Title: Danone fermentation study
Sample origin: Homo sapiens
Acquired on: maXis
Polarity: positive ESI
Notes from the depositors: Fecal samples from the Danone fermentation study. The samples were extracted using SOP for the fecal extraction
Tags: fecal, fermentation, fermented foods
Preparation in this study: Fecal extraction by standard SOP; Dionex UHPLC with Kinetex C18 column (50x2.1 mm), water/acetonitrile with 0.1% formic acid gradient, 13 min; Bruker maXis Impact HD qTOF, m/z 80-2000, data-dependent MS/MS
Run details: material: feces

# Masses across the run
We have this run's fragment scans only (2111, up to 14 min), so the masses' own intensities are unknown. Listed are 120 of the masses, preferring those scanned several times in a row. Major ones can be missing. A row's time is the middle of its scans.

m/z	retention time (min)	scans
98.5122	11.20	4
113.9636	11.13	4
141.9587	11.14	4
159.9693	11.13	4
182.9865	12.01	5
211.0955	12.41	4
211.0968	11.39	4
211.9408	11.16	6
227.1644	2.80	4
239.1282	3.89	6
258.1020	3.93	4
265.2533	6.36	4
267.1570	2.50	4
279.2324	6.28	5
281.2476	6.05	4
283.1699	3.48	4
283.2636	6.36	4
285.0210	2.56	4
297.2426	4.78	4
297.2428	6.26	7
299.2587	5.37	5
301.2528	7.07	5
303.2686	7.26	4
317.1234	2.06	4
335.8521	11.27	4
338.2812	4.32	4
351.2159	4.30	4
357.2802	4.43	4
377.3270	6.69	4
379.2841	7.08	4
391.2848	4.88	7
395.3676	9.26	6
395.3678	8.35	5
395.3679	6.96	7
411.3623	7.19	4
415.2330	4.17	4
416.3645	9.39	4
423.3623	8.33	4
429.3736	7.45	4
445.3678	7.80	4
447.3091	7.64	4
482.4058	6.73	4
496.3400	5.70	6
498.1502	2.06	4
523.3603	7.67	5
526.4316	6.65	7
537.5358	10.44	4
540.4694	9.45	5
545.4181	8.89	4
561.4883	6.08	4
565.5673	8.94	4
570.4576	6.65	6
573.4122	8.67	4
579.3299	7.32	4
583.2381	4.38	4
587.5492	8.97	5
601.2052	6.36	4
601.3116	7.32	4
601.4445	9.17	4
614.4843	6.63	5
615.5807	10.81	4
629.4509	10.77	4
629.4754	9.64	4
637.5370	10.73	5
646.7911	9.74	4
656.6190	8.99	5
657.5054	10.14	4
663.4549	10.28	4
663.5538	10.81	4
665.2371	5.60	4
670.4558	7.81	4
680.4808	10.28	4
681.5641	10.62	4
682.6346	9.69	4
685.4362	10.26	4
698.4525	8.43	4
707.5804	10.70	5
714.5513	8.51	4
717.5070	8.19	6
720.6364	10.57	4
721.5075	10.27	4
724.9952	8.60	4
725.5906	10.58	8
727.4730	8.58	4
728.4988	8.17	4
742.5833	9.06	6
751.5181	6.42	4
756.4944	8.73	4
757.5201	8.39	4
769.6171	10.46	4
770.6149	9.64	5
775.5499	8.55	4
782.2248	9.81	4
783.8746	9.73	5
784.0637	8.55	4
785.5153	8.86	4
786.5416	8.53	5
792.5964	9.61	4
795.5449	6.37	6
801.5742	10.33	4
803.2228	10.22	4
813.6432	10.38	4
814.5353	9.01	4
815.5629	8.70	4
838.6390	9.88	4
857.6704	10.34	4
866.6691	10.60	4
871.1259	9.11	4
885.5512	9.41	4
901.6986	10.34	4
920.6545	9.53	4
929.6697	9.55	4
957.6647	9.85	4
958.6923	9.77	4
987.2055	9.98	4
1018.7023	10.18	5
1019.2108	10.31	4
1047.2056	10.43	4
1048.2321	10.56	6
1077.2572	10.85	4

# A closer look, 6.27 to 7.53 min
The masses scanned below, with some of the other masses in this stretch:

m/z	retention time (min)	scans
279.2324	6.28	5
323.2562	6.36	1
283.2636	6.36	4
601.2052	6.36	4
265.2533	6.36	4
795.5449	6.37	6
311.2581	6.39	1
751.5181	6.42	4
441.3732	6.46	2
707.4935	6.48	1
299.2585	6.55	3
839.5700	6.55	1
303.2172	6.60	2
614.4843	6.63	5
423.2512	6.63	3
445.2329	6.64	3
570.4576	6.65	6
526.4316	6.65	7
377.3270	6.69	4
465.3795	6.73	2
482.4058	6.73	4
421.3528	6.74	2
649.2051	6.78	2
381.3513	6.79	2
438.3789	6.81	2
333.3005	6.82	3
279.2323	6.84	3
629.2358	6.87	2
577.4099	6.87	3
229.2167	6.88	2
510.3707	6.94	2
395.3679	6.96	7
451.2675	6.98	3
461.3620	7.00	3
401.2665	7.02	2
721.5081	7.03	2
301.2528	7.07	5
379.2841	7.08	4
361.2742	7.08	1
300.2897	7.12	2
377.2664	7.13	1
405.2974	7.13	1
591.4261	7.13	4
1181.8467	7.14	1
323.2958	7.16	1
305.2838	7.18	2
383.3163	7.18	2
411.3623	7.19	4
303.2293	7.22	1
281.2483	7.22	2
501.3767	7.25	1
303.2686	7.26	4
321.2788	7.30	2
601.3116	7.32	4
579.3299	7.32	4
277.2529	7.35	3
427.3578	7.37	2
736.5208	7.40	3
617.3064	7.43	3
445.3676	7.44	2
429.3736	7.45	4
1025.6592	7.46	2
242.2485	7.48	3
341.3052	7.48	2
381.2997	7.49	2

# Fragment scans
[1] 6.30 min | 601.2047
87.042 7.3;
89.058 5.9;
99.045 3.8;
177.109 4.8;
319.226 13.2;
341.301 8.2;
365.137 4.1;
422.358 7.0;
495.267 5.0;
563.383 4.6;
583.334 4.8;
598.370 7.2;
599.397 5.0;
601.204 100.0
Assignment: Best ion formula, uncertain: C32H34NaO10+. A better scan would help confirm this.

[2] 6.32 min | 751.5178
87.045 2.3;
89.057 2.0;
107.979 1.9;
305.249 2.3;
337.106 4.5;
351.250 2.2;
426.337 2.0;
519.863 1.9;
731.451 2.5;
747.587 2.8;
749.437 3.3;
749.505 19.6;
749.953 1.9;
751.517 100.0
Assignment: Best ion formula, uncertain: C37H76NaO13+. Another ion of the same compound would help confirm this.

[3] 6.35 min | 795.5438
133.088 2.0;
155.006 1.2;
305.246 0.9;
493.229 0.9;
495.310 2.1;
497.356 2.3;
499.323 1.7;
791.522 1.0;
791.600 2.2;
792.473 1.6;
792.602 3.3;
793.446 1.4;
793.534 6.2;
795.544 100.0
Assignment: Best ion formula, uncertain: C39H80NaO14+. Another ion of the same compound would help confirm this.

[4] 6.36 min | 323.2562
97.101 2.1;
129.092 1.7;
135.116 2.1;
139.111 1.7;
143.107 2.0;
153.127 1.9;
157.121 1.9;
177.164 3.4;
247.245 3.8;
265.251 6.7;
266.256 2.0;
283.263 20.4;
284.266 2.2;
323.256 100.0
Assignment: Best ion formula, uncertain: C18H36NaO3+. Confidence 0.85.
Fragment ions: 97.101 C7H13+; 129.092 C7H13O2+ (loss of C11H23NaO); 135.116 C10H15+; 139.111 C9H15O+; 143.107 C8H15O2+ (loss of C10H21NaO); 153.127 C10H17O+; 157.121 C9H17O2+ (loss of C9H19NaO); 177.164 C13H21+; 265.251 C16H34NaO+ (loss of C2H2O2); 283.263 C18H35O2+ (loss of HNaO); 323.256 precursor

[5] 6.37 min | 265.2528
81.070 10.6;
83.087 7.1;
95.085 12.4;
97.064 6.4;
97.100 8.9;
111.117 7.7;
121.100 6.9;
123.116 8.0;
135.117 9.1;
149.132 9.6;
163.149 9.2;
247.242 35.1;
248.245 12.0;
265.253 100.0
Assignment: Ion formula C18H33O+; adduct and structure open. Confidence 1.00. Class: Fatty Acyls.
Fragment ions: 81.070 C6H9+ (loss of C12H24O); 95.085 C7H11+ (loss of C11H22O); 97.064 C6H9O+ (loss of C12H24); 97.100 C7H13+ (loss of C11H20O); 111.117 C8H15+ (loss of C10H18O); 123.116 C9H15+ (loss of C9H18O); 135.117 C10H15+ (loss of C8H18O); 149.132 C11H17+ (loss of C7H16O); 247.242 C18H31+ (loss of H2O); 265.253 precursor

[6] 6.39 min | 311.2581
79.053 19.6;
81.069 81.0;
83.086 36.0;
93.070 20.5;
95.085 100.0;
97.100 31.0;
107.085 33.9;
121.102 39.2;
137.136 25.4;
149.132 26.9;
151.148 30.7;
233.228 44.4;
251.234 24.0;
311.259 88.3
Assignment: Ion formula C19H35O3+; adduct and structure open. A better scan would help confirm this. Confidence 0.97.
Fragment ions: 81.069 C6H9+; 83.086 C6H11+; 93.070 C7H9+; 95.085 C7H11+; 97.100 C7H13+; 107.085 C8H11+; 149.132 C11H17+ (loss of C8H18O3); 151.148 C11H19+ (loss of C8H16O3); 311.259 precursor

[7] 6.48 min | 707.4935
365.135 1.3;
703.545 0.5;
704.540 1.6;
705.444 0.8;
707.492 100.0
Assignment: Best ion formula, uncertain: C35H72NaO12+. Another ion of the same compound would help confirm this.

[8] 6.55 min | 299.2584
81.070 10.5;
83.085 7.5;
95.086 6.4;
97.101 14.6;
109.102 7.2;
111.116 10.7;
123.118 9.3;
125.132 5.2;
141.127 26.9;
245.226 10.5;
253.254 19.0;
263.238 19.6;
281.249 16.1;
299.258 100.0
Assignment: C18H35O3+; most likely C18H34O3 as [M+H]+. No structure assigned. Confidence 0.88. Class: Fatty Acyls.
Fragment ions: 81.070 C6H9+; 83.085 C6H11+; 95.086 C7H11+; 97.101 C7H13+; 109.102 C8H13+ (loss of C10H22O3); 111.116 C8H15+ (loss of C10H20O3); 125.132 C9H17+ (loss of C9H18O3); 141.127 C9H17O+ (loss of C9H18O2); 245.226 C18H29+ (loss of 3 H2O); 263.238 C18H31O+ (loss of 2 H2O); 299.258 precursor
Chance of each structure for C18H34O3 [M+H]+: 10-Oxooctadecanoic acid, CCCCCCCCC(=O)CCCCCCCCC(=O)O (0.26); FA 18:1+1O, CCCCCCCCC1OC1CCCCCCCC(=O)O (0.05); not listed (0.69)

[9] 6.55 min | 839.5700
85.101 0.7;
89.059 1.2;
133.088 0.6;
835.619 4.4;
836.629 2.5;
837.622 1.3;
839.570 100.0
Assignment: By mass alone: 89.059 C4H9O2+, 85.101 C6H13+. Commonly read as 89.059 (polyethylene glycol unit), though other structures fit.

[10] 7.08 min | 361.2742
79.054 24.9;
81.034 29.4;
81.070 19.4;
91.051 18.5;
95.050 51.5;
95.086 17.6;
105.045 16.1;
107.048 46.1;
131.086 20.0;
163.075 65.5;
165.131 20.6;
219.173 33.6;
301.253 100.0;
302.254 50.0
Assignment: Ion formula C23H37O3+; adduct and structure open. A better scan would help confirm this. Confidence 0.97.
Fragment ions: 79.054 C6H7+; 81.034 C5H5O+; 81.070 C6H9+; 95.050 C6H7O+; 95.086 C7H11+; 131.086 C10H11+; 163.075 C10H11O2+ (loss of C13H26O); 301.253 C21H33O+ (loss of C2H4O2)
Chance of each structure for C23H36O3 [M+H]+: 3alpha-Acetyloxy-5alpha-pregnan-20-one, CC(=O)OC1CCC2(C)C(CCC3C2CCC2(C)C(C(C)=O)CCC32)C1 (0.13); CCC1CC(=O)CC2CCC3C4CCC(OC(C)=O)C4(C)CCC3C12C (0.05); CC(=O)OC1(C(C)=O)CCC2(C)C(CCC3C4CCCC4(C)CCC32)C1 (0.05); CC(=O)OC1CCC2C3CCC4CC(C(C)=O)CCC4(C)C3CCC12C (0.04); CC(=O)OC(C)C1CCC2C3CCC4CC(=O)CCC4(C)C3CCC12C (0.03); not listed (0.70)

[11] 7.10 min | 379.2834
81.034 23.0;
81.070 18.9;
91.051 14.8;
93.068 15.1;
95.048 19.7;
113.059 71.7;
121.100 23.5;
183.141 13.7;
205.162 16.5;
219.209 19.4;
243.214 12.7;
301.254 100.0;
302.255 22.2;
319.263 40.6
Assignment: C23H39O4+; most likely C23H38O4 as [M+H]+. No structure assigned. A better scan would help confirm this. Confidence 0.81.
Fragment ions: 81.034 C5H5O+; 81.070 C6H9+; 113.059 C6H9O2+; 301.254 C21H33O+ (loss of C2H6O3); 319.263 C21H35O2+ (loss of C2H4O2)
Chance of each structure for C23H38O4 [M+H]+: Persenone A, CCCCCC=CCC=CCCCCCC=CC(=O)CC(O)COC(C)=O (0.39); not listed (0.61)

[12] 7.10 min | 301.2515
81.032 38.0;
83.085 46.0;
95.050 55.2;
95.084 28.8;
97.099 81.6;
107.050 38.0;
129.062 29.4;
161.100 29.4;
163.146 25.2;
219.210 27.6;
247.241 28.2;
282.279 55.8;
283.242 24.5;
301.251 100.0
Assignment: Ion formula C21H33O+; adduct and structure open. A better scan would help confirm this.

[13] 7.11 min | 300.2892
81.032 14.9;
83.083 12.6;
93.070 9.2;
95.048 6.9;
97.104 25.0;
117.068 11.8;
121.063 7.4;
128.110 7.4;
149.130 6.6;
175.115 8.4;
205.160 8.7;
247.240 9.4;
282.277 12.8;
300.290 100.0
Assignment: Best ion formula, uncertain: C18H38NO2+.

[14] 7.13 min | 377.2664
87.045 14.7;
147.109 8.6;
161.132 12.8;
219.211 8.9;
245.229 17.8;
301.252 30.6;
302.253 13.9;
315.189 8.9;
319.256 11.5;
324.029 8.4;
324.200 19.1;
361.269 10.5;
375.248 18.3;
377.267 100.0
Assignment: Best ion formula, uncertain: C21H38NaO4+. A better scan would help confirm this.

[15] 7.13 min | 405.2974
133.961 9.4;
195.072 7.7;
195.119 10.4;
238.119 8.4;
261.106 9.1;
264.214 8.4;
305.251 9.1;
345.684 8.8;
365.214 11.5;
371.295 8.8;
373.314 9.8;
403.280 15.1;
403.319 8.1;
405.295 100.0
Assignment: Ion formula C23H42NaO4+; adduct and structure open. Another ion of the same compound would help confirm this.

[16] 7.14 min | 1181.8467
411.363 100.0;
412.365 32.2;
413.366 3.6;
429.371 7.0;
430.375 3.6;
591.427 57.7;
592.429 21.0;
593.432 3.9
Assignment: Ion formula C70H117O14+; adduct and structure open. Much of the strong signal is not assigned to this ion.

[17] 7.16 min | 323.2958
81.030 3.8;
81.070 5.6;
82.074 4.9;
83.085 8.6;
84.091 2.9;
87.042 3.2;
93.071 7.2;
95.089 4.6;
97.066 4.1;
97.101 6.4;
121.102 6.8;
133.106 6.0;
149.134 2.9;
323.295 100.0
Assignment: Best ion formula, uncertain: C21H39O2+.

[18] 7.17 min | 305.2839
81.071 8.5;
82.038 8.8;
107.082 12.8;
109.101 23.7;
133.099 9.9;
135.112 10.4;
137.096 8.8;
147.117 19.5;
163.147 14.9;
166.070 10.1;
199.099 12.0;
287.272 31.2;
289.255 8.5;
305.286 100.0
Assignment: Ion formula C21H37O+; adduct and structure open.

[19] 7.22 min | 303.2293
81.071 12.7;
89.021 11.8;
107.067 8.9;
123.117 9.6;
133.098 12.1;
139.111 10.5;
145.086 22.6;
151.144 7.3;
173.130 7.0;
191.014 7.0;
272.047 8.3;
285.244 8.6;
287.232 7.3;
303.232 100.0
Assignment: By mass alone: 145.086 C7H13O3+, 123.117 C9H15+.

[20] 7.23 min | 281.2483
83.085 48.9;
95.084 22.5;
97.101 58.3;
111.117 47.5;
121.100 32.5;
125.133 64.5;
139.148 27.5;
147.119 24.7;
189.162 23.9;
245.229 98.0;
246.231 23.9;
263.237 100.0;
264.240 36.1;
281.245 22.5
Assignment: Ion formula C18H33O2+; adduct and structure open. A better scan would help confirm this.

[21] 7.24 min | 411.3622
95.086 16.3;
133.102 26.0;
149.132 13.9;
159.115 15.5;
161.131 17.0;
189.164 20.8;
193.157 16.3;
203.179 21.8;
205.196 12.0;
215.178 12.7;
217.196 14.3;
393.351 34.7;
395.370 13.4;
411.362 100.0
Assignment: Ion formula C29H47O+; adduct and structure open.

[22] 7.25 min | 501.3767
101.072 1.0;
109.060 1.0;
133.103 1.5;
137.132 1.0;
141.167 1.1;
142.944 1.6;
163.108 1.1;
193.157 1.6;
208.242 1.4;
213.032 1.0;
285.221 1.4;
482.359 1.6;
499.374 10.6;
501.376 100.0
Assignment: Best ion formula, uncertain: C26H54NaO7+. Another ion of the same compound would help confirm this.

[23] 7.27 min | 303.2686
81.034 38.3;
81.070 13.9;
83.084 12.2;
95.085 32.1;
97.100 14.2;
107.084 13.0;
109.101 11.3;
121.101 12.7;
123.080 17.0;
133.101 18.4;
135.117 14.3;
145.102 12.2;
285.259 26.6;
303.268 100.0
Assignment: Ion formula C21H35O+; adduct and structure open. Confidence 1.00.
Fragment ions: 81.034 C5H5O+; 81.070 C6H9+; 95.085 C7H11+; 109.101 C8H13+ (loss of C13H22O); 121.101 C9H13+ (loss of C12H22O); 123.080 C8H11O+ (loss of C13H24); 133.101 C10H13+ (loss of C11H22O); 135.117 C10H15+ (loss of C11H20O); 145.102 C11H13+ (loss of C10H22O); 285.259 C21H33+ (loss of H2O); 303.268 precursor
Chance of each structure for C21H34O [M+H]+: 2-[(8Z,11Z)-heptadeca-8,11-dienyl]furan, CCCCCC=CCC=CCCCCCCCc1ccco1 (0.11); not listed (0.89)

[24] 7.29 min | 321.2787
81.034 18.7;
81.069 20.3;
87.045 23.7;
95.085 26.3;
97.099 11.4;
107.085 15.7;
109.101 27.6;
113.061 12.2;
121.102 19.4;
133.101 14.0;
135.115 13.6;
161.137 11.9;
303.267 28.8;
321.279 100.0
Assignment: Tentatively the lipid FA 21:3 (C21H36O2, [M+H]+). Confidence 0.55.
Fragment ions: 81.034 C5H5O+; 95.085 C7H11+; 107.085 C8H11+; 109.101 C8H13+; 113.061 C6H9O2+; 121.102 C9H13+; 133.101 C10H13+ (loss of C11H24O2); 303.267 C21H35O+ (loss of H2O); 321.279 precursor

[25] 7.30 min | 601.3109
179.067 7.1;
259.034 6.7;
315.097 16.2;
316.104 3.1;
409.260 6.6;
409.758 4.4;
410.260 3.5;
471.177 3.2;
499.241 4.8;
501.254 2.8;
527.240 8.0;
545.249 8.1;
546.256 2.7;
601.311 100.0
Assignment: C28H51NaO10P+; most likely C28H51O10P as [M+Na]+. No structure assigned. Confidence 0.82.
Fragment ions: 179.067 C8H12NaO3+; 259.034 C8H13NaO6P+; 315.097 C12H21NaO6P+; 409.260 C23H37O6+; 410.260 C23H39O4P+•; 471.177 C20H33NaO9P+ (loss of C8H18O); 499.241 C23H41NaO8P+ (loss of C5H10O2); 527.240 C24H41NaO9P+ (loss of C4H10O); 545.249 C24H43NaO10P+ (loss of C4H8); 601.311 precursor

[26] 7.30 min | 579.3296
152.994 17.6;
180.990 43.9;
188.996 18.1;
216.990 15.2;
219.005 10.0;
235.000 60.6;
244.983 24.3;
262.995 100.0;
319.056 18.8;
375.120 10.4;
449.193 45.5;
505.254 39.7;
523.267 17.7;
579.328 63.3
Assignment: Comes out with scan 25, and the two masses fit one molecule, C28H51O10P, as [M+Na]+ there and [M+H]+ here. The ion is then C28H52O10P+.
Fragment ions: 152.994 C3H6O5P+; 180.990 C4H6O6P+; 188.996 C6H6O5P+; 216.990 C7H6O6P+; 219.005 C7H8O6P+; 235.000 C7H8O7P+; 262.995 C8H8O8P+; 449.193 C20H34O9P+ (loss of C8H18O); 505.254 C24H42O9P+ (loss of C4H10O); 523.267 C24H44O10P+ (loss of C4H8); 579.328 precursor

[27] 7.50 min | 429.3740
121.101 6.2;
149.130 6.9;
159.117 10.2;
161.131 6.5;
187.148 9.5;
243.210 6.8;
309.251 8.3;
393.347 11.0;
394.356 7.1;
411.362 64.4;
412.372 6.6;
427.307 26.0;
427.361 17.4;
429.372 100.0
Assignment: Ion formula C29H49O2+; adduct and structure open. Confidence 0.90.
Fragment ions: 121.101 C9H13+; 159.117 C12H15+; 187.148 C14H19+; 243.210 C18H27+ (loss of C11H22O2); 411.362 C29H47O+ (loss of H2O); 429.372 precursor

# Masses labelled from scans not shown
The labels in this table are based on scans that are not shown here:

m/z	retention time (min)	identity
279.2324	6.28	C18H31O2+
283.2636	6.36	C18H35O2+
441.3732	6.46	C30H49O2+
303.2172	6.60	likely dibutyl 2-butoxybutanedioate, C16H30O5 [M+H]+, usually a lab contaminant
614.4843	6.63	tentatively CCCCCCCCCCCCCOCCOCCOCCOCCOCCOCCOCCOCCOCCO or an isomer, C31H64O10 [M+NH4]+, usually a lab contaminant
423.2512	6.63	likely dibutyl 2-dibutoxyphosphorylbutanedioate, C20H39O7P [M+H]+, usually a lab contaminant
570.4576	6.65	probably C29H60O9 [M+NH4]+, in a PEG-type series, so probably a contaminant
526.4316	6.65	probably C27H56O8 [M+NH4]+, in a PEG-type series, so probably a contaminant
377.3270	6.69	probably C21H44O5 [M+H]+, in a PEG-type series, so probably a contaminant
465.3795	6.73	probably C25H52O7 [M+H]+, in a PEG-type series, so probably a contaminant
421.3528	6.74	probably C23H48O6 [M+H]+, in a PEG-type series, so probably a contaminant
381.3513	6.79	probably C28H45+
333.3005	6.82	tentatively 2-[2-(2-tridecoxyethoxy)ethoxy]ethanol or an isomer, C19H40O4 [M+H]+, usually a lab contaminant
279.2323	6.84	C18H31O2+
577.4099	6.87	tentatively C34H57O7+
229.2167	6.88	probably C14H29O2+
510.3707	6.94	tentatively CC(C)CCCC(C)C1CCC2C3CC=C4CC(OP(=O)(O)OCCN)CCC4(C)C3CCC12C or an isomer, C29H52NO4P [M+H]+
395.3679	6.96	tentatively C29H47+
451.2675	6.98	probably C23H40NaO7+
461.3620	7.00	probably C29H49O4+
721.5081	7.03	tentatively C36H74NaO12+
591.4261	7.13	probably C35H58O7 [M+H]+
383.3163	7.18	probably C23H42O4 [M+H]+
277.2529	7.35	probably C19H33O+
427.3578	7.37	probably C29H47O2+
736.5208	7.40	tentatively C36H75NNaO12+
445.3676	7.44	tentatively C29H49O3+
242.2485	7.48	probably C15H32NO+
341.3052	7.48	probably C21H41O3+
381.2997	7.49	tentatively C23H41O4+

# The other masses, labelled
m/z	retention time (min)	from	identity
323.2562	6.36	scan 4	tentatively C18H36NaO3+
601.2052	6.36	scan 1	tentatively C32H34NaO10+
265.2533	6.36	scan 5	C18H33O+
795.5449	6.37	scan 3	tentatively C39H80NaO14+
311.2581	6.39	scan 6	probably C19H35O3+
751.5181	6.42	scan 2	tentatively C37H76NaO13+
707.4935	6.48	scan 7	tentatively C35H72NaO12+
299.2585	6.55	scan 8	probably C18H34O3 [M+H]+
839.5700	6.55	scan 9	unknown
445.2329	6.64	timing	probably [M+Na]+ of the molecule that gives 423.2512 (likely dibutyl 2-dibutoxyphosphorylbutanedioate), usually a lab contaminant
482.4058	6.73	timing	probably [M+NH4]+ of the molecule that gives 465.3795 (C25H52O7), in a PEG-type series, so probably a contaminant
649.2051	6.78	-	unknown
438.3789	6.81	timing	probably [M+NH4]+ of the molecule that gives 421.3528 (C23H48O6), in a PEG-type series, so probably a contaminant
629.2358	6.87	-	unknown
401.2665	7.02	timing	probably [M+Na]+ of the molecule that gives 379.2841 (C23H38O4)
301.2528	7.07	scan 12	probably C21H33O+
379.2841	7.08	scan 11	probably C23H38O4 [M+H]+
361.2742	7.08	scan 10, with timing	probably [M+H-H2O]+ of the molecule that gives 379.2841 (C23H38O4)
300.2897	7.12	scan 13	tentatively C18H38NO2+
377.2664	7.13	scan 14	tentatively C21H38NaO4+
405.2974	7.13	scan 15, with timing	probably [M+Na]+ of the molecule that gives 383.3163 (C23H42O4)
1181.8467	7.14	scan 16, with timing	probably [2M+H]+ of the molecule that gives 591.4261 (C35H58O7)
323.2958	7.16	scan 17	tentatively C21H39O2+
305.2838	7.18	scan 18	probably C21H37O+
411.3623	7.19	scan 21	probably C29H47O+
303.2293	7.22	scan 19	unknown
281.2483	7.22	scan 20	probably C18H33O2+
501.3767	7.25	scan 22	tentatively C26H54NaO7+
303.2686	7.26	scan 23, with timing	probably [M+H-H2O]+ of the molecule that gives 321.2788 (tentatively FA 21:3)
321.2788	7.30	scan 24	tentatively FA 21:3, C21H36O2 [M+H]+
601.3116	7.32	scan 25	probably C28H51O10P [M+Na]+
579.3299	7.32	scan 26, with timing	probably [M+H]+ of the molecule that gives 601.3116 (C28H51O10P)
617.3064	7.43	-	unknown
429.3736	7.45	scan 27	C29H49O2+
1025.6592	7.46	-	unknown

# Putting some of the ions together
- At 6.63 min, 2 masses probably come from one molecule, likely dibutyl 2-dibutoxyphosphorylbutanedioate (C20H39O7P), usually a lab contaminant: 423.2512 [M+H]+ and 445.2329 [M+Na]+.
- At 6.73 min, 2 masses probably come from one molecule, C25H52O7, in a PEG-type series, so probably a contaminant: 465.3795 [M+H]+ and 482.4058 [M+NH4]+.
- At 6.74 min, 2 masses probably come from one molecule, C23H48O6, in a PEG-type series, so probably a contaminant: 421.3528 [M+H]+ and 438.3789 [M+NH4]+.
- At 7.08 min, 3 masses probably come from one molecule, C23H38O4: 379.2841 [M+H]+, 401.2665 [M+Na]+ and 361.2742 [M+H-H2O]+.
- At 7.13 min, 2 masses probably come from one molecule, C35H58O7: 591.4261 [M+H]+ and 1181.8467 [2M+H]+.
- At 7.18 min, 2 masses probably come from one molecule, C23H42O4: 383.3163 [M+H]+ and 405.2974 [M+Na]+.
- At 7.30 min, 2 masses probably come from one molecule, tentatively FA 21:3 (C21H36O2): 321.2788 [M+H]+ and 303.2686 [M+H-H2O]+.
- At 7.32 min, 2 masses probably come from one molecule, C28H51O10P: 601.3116 [M+Na]+ and 579.3299 [M+H]+.